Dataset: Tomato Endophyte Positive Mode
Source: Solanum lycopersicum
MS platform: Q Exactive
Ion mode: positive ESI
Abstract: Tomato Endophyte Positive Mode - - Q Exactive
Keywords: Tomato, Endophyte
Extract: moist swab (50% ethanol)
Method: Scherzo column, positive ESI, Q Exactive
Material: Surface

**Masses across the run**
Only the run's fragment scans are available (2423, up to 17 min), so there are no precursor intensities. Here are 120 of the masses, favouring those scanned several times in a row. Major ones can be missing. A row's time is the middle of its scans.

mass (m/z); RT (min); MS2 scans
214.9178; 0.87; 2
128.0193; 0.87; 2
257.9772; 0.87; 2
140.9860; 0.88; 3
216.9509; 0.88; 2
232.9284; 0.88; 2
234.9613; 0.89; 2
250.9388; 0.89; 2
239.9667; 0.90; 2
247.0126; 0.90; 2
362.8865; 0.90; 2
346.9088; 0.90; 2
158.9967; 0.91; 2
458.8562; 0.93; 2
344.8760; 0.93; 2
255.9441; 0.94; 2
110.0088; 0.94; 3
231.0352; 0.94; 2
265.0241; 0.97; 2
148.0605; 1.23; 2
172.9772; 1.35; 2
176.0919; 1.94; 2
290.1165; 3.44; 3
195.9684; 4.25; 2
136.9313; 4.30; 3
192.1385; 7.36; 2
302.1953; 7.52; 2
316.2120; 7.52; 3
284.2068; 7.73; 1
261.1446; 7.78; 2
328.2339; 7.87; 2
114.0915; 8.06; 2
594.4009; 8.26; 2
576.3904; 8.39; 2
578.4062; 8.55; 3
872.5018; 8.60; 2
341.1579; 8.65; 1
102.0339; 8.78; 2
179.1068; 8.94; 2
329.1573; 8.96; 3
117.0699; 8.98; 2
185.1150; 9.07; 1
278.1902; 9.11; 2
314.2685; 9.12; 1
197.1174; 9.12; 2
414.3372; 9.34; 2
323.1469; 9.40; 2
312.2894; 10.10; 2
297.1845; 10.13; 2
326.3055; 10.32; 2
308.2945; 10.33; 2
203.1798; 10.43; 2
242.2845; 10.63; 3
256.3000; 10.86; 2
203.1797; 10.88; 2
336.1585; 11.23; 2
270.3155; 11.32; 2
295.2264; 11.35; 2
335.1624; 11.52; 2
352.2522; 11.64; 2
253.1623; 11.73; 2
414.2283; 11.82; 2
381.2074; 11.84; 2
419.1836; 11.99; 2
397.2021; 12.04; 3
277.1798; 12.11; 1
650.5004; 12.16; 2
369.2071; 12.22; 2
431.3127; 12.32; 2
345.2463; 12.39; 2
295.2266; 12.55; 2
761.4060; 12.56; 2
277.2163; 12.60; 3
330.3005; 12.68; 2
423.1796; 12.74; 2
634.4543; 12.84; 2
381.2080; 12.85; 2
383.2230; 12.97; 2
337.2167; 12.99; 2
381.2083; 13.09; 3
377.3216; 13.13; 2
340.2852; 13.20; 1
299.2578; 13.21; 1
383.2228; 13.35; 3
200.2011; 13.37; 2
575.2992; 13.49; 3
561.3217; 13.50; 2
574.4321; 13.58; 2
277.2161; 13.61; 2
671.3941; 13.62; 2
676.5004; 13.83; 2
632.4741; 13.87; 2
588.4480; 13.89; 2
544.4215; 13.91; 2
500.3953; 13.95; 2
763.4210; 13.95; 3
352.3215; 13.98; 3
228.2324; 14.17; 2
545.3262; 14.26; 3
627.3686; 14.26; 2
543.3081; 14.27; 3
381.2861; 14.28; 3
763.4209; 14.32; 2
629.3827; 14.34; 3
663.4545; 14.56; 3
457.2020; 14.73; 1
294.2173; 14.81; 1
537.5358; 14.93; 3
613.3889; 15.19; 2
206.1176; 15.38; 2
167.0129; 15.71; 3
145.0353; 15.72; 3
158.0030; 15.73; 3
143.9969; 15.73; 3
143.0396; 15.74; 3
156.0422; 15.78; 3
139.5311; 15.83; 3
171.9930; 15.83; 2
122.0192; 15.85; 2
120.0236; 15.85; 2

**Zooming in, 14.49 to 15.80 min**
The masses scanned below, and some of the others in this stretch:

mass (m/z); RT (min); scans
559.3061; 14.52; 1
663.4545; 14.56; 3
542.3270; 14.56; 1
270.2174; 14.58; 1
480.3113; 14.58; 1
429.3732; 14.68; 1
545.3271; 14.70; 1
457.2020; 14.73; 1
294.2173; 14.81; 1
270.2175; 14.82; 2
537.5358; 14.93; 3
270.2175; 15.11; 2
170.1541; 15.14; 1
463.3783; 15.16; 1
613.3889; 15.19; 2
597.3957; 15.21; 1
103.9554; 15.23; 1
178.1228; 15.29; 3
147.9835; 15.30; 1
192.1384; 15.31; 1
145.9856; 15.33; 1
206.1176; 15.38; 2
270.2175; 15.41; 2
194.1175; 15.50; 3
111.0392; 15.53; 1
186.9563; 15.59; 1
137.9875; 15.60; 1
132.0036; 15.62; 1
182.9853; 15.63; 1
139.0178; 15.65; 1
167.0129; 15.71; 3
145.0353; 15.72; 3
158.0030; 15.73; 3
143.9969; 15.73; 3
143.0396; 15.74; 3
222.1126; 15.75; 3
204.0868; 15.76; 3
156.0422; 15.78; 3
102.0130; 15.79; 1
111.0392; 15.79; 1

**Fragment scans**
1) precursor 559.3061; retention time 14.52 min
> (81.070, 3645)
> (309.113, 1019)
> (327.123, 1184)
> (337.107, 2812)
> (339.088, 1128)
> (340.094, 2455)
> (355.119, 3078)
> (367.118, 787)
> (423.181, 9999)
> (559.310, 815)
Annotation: Composition C35H43O6+; not identified further.
Assigned peaks:
- m/z 559.310 C35H43O6+ precursor
- m/z 423.181 C25H27O6+
- m/z 367.118 C21H19O6+
- m/z 355.119 C20H19O6+
- m/z 340.094 C19H16O6+•
- m/z 339.088 C19H15O6+
- m/z 337.107 C20H17O5+
- m/z 327.123 C19H19O5+
- m/z 309.113 C19H17O4+
- m/z 81.070 C6H9+

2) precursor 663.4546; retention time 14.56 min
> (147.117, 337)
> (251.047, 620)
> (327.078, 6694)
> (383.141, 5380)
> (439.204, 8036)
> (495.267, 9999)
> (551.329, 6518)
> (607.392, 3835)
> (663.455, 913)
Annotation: Losses from the precursor: C4H8 to 607.392. Ranked ion formulas (unconfirmed): C42H64O4P+ 0.69. If right, neutral C42H63O4P, [M+H]+. If C42H64O4P+: fragments: 607.392 C38H56O4P+, 551.329 C34H48O4P+, 495.267 C30H40O4P+, 439.204 C26H32O4P+, 383.141 C22H24O4P+, 327.078 C18H16O4P+, 251.047 C12H12O4P+. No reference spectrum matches.

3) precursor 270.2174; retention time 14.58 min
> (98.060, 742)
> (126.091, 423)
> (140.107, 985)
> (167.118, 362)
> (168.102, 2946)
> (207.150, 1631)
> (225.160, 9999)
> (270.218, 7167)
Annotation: Ion C14H28N3O2+, likely [M+H]+ of C14H27N3O2; structure open.
Assigned peaks:
- m/z 270.218 C14H28N3O2+ precursor
- m/z 225.160 C12H21N2O2+
- m/z 207.150 C12H19N2O+
- m/z 168.102 C9H14NO2+
- m/z 140.107 C8H14NO+
- m/z 126.091 C7H12NO+
- m/z 98.060 C5H8NO+

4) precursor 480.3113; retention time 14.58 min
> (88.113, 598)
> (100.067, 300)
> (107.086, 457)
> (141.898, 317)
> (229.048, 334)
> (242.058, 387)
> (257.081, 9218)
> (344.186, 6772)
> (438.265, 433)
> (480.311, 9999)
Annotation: Level 4: C30H42NO4+.
Assigned peaks:
- m/z 480.311 C30H42NO4+ precursor
- m/z 438.265 C27H36NO4+
- m/z 344.186 C20H26NO4+
- m/z 257.081 C15H13O4+
- m/z 107.086 C8H11+
- m/z 88.113 C5H14N+

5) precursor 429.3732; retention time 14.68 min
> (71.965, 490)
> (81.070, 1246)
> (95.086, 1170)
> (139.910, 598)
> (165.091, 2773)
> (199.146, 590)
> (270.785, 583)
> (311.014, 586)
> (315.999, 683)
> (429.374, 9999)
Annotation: Ion formula probably C29H49O2+.
Assigned peaks:
- m/z 429.374 C29H49O2+ precursor
- m/z 165.091 C10H13O2+
- m/z 95.086 C7H11+
- m/z 81.070 C6H9+

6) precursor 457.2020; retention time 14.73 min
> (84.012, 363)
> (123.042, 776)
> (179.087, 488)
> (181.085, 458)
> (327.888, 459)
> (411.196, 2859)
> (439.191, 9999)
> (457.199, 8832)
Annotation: Losses from the precursor: H2O to 439.191. No confident formula. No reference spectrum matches.

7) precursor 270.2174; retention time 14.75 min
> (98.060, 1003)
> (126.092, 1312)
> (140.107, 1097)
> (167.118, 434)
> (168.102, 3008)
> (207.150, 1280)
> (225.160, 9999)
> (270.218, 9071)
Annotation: Ion C14H28N3O2+, likely [M+H]+ of C14H27N3O2; structure open.
Assigned peaks:
- m/z 270.218 C14H28N3O2+ precursor
- m/z 225.160 C12H21N2O2+
- m/z 207.150 C12H19N2O+
- m/z 168.102 C9H14NO2+
- m/z 167.118 C9H15N2O+
- m/z 140.107 C8H14NO+
- m/z 126.092 C7H12NO+
- m/z 98.060 C5H8NO+

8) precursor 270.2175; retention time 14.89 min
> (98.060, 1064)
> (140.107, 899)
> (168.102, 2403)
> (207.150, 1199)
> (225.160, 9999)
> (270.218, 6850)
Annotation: Ion C14H28N3O2+, likely [M+H]+ of C14H27N3O2; structure open.
Assigned peaks:
- m/z 270.218 C14H28N3O2+ precursor
- m/z 225.160 C12H21N2O2+
- m/z 207.150 C12H19N2O+
- m/z 168.102 C9H14NO2+
- m/z 140.107 C8H14NO+
- m/z 98.060 C5H8NO+

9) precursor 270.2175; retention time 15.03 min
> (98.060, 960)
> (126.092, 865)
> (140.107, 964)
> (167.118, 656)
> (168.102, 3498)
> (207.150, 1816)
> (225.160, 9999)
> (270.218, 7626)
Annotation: Ion C14H28N3O2+, likely [M+H]+ of C14H27N3O2; structure open.
Assigned peaks:
- m/z 270.218 C14H28N3O2+ precursor
- m/z 225.160 C12H21N2O2+
- m/z 207.150 C12H19N2O+
- m/z 168.102 C9H14NO2+
- m/z 167.118 C9H15N2O+
- m/z 140.107 C8H14NO+
- m/z 126.092 C7H12NO+
- m/z 98.060 C5H8NO+

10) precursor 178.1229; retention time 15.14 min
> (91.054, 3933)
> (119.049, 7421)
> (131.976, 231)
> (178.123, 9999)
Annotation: Composition C11H16NO+; not identified further.
Candidates for C11H16NO [M]+, with the chance of each:
- trimethyl(phenacyl)azanium, C[N+](C)(C)CC(=O)c1ccccc1 (0.14)
- (2-formylphenyl)methyl-trimethylazanium, C[N+](C)(C)Cc1ccccc1C=O (0.09)
- trimethyl-(4-methylbenzoyl)azanium, Cc1ccc(C(=O)[N+](C)(C)C)cc1 (0.07)
- [(E)-2-(4-hydroxyphenyl)ethenyl]-trimethylazanium, C[N+](C)(C)C=Cc1ccc(O)cc1 (0.06)
- other (0.64)
Assigned peaks:
- m/z 178.123 C11H16NO+ precursor
- m/z 119.049 C8H7O+
- m/z 91.054 C7H7+

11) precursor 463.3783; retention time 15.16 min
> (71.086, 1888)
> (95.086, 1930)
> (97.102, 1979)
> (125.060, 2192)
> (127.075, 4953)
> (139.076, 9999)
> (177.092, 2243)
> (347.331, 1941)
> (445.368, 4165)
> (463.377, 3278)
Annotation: Composition C29H51O4+; not identified further.
Assigned peaks:
- m/z 463.377 C29H51O4+ precursor
- m/z 445.368 C29H49O3+
- m/z 347.331 C24H43O+
- m/z 177.092 C11H13O2+
- m/z 139.076 C8H11O2+
- m/z 127.075 C7H11O2+
- m/z 125.060 C7H9O2+
- m/z 97.102 C7H13+
- m/z 95.086 C7H11+
- m/z 71.086 C5H11+

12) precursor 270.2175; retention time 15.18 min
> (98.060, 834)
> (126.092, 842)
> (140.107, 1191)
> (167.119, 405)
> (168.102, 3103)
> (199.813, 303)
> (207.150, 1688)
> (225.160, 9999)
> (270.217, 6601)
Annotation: Ion C14H28N3O2+, likely [M+H]+ of C14H27N3O2; structure open.
Assigned peaks:
- m/z 270.217 C14H28N3O2+ precursor
- m/z 225.160 C12H21N2O2+
- m/z 207.150 C12H19N2O+
- m/z 168.102 C9H14NO2+
- m/z 167.119 C9H15N2O+
- m/z 140.107 C8H14NO+
- m/z 126.092 C7H12NO+
- m/z 98.060 C5H8NO+

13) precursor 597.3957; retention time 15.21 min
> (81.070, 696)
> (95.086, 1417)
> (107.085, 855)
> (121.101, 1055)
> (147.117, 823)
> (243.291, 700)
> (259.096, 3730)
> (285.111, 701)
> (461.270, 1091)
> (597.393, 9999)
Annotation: Ion formula probably C40H53O4+. A better scan would help confirm this.
Assigned peaks:
- m/z 597.393 C40H53O4+ precursor
- m/z 461.270 C30H37O4+
- m/z 259.096 C15H15O4+
- m/z 147.117 C11H15+
- m/z 121.101 C9H13+
- m/z 107.085 C8H11+
- m/z 95.086 C7H11+
- m/z 81.070 C6H9+

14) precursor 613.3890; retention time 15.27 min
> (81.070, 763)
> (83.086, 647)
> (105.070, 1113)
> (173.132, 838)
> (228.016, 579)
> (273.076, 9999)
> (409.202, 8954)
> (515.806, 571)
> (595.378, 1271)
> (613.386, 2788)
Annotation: Formula C40H52O5 ([M+H]+), rings plus double bonds: 15. No structure assigned.
Assigned peaks:
- m/z 613.386 C40H53O5+ precursor
- m/z 595.378 C40H51O4+
- m/z 409.202 C25H29O5+
- m/z 273.076 C15H13O5+
- m/z 173.132 C13H17+
- m/z 105.070 C8H9+
- m/z 83.086 C6H11+
- m/z 81.070 C6H9+

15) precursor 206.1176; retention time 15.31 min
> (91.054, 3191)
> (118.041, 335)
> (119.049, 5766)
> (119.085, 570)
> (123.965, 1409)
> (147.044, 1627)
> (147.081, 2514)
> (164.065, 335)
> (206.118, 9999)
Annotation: Composition C12H16NO2+; not identified further.
Assigned peaks:
- m/z 206.118 C12H16NO2+ precursor
- m/z 147.081 C10H11O+
- m/z 147.044 C9H7O2+
- m/z 119.085 C9H11+
- m/z 119.049 C8H7O+
- m/z 91.054 C7H7+

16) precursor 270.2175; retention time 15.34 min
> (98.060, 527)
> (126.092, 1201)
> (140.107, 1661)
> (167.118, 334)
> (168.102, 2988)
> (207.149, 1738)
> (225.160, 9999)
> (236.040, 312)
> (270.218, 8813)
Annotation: Ion C14H28N3O2+, likely [M+H]+ of C14H27N3O2; structure open.
Assigned peaks:
- m/z 270.218 C14H28N3O2+ precursor
- m/z 225.160 C12H21N2O2+
- m/z 207.149 C12H19N2O+
- m/z 168.102 C9H14NO2+
- m/z 140.107 C8H14NO+
- m/z 126.092 C7H12NO+
- m/z 98.060 C5H8NO+

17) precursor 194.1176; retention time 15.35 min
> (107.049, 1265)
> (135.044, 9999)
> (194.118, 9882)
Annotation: Composition C11H16NO2+; not identified further.
Assigned peaks:
- m/z 194.118 C11H16NO2+ precursor
- m/z 135.044 C8H7O2+
- m/z 107.049 C7H7O+

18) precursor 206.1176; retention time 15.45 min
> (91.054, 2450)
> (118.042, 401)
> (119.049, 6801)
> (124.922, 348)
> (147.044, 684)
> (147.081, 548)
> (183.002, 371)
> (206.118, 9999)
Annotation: Composition C12H16NO2+; not identified further.
Assigned peaks:
- m/z 206.118 C12H16NO2+ precursor
- m/z 147.081 C10H11O+
- m/z 147.044 C9H7O2+
- m/z 119.049 C8H7O+
- m/z 91.054 C7H7+

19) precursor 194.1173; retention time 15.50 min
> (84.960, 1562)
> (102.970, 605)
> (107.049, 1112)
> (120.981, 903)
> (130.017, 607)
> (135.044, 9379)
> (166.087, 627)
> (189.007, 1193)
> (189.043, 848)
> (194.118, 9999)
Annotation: Composition C11H16NO2+; not identified further.
Assigned peaks:
- m/z 194.118 C11H16NO2+ precursor
- m/z 166.087 C9H12NO2+
- m/z 135.044 C8H7O2+
- m/z 107.049 C7H7O+

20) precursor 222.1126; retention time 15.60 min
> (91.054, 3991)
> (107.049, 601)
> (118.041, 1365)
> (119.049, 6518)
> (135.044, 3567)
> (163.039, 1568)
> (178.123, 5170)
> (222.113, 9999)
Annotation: Composition C12H16NO3+; not identified further.
Assigned peaks:
- m/z 222.113 C12H16NO3+ precursor
- m/z 178.123 C11H16NO+
- m/z 163.039 C9H7O3+
- m/z 135.044 C8H7O2+
- m/z 119.049 C8H7O+
- m/z 118.041 C8H6O+•
- m/z 107.049 C7H7O+
- m/z 91.054 C7H7+

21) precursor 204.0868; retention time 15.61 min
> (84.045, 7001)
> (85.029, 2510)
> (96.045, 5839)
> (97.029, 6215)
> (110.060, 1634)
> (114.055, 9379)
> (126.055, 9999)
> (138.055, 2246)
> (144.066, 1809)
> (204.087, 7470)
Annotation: Composition C8H14NO5+; not identified further. Likely class: Organooxygen compounds.
Assigned peaks:
- m/z 204.087 C8H14NO5+ precursor
- m/z 144.066 C6H10NO3+
- m/z 138.055 C7H8NO2+
- m/z 126.055 C6H8NO2+
- m/z 114.055 C5H8NO2+
- m/z 110.060 C6H8NO+
- m/z 97.029 C5H5O2+
- m/z 96.045 C5H6NO+
- m/z 85.029 C4H5O2+
- m/z 84.045 C4H6NO+

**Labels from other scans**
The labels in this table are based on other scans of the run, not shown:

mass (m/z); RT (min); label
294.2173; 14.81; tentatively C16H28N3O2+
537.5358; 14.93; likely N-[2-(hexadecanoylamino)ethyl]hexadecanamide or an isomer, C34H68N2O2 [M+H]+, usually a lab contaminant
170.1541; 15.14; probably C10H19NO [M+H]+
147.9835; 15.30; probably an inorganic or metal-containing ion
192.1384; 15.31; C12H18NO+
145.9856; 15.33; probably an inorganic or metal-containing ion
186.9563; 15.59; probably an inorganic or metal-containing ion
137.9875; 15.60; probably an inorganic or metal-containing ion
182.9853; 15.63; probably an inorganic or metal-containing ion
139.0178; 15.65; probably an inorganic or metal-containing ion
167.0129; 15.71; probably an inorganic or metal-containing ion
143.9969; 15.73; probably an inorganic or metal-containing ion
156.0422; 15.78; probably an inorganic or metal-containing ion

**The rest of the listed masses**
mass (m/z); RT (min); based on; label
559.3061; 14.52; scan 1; C35H43O6+
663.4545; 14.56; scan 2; unknown
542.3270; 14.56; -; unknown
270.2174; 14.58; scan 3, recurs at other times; probably C14H27N3O2 [M+H]+ (perhaps background, or a peak's tail)
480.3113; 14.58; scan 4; C30H42NO4+
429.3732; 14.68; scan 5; tentatively C29H49O2+
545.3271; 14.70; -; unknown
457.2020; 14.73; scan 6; unknown
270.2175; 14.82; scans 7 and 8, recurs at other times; probably C14H27N3O2 [M+H]+ (perhaps background, or a peak's tail)
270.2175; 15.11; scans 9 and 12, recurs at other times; probably C14H27N3O2 [M+H]+ (perhaps background, or a peak's tail)
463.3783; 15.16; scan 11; C29H51O4+
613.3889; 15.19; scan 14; probably C40H52O5 [M+H]+
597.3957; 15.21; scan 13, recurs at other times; tentatively C40H53O4+ (perhaps background, or a peak's tail)
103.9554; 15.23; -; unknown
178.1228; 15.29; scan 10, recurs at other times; C11H16NO+ (perhaps background, or a peak's tail)
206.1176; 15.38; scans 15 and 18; C12H16NO2+
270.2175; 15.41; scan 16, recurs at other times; probably C14H27N3O2 [M+H]+ (perhaps background, or a peak's tail)
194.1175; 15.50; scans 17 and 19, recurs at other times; C11H16NO2+ (perhaps background, or a peak's tail)
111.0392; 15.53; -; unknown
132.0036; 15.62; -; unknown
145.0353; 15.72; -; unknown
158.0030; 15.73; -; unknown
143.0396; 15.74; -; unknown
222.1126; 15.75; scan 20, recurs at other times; C12H16NO3+ (perhaps background, or a peak's tail)
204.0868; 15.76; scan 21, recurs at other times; C8H14NO5+ (perhaps background, or a peak's tail)
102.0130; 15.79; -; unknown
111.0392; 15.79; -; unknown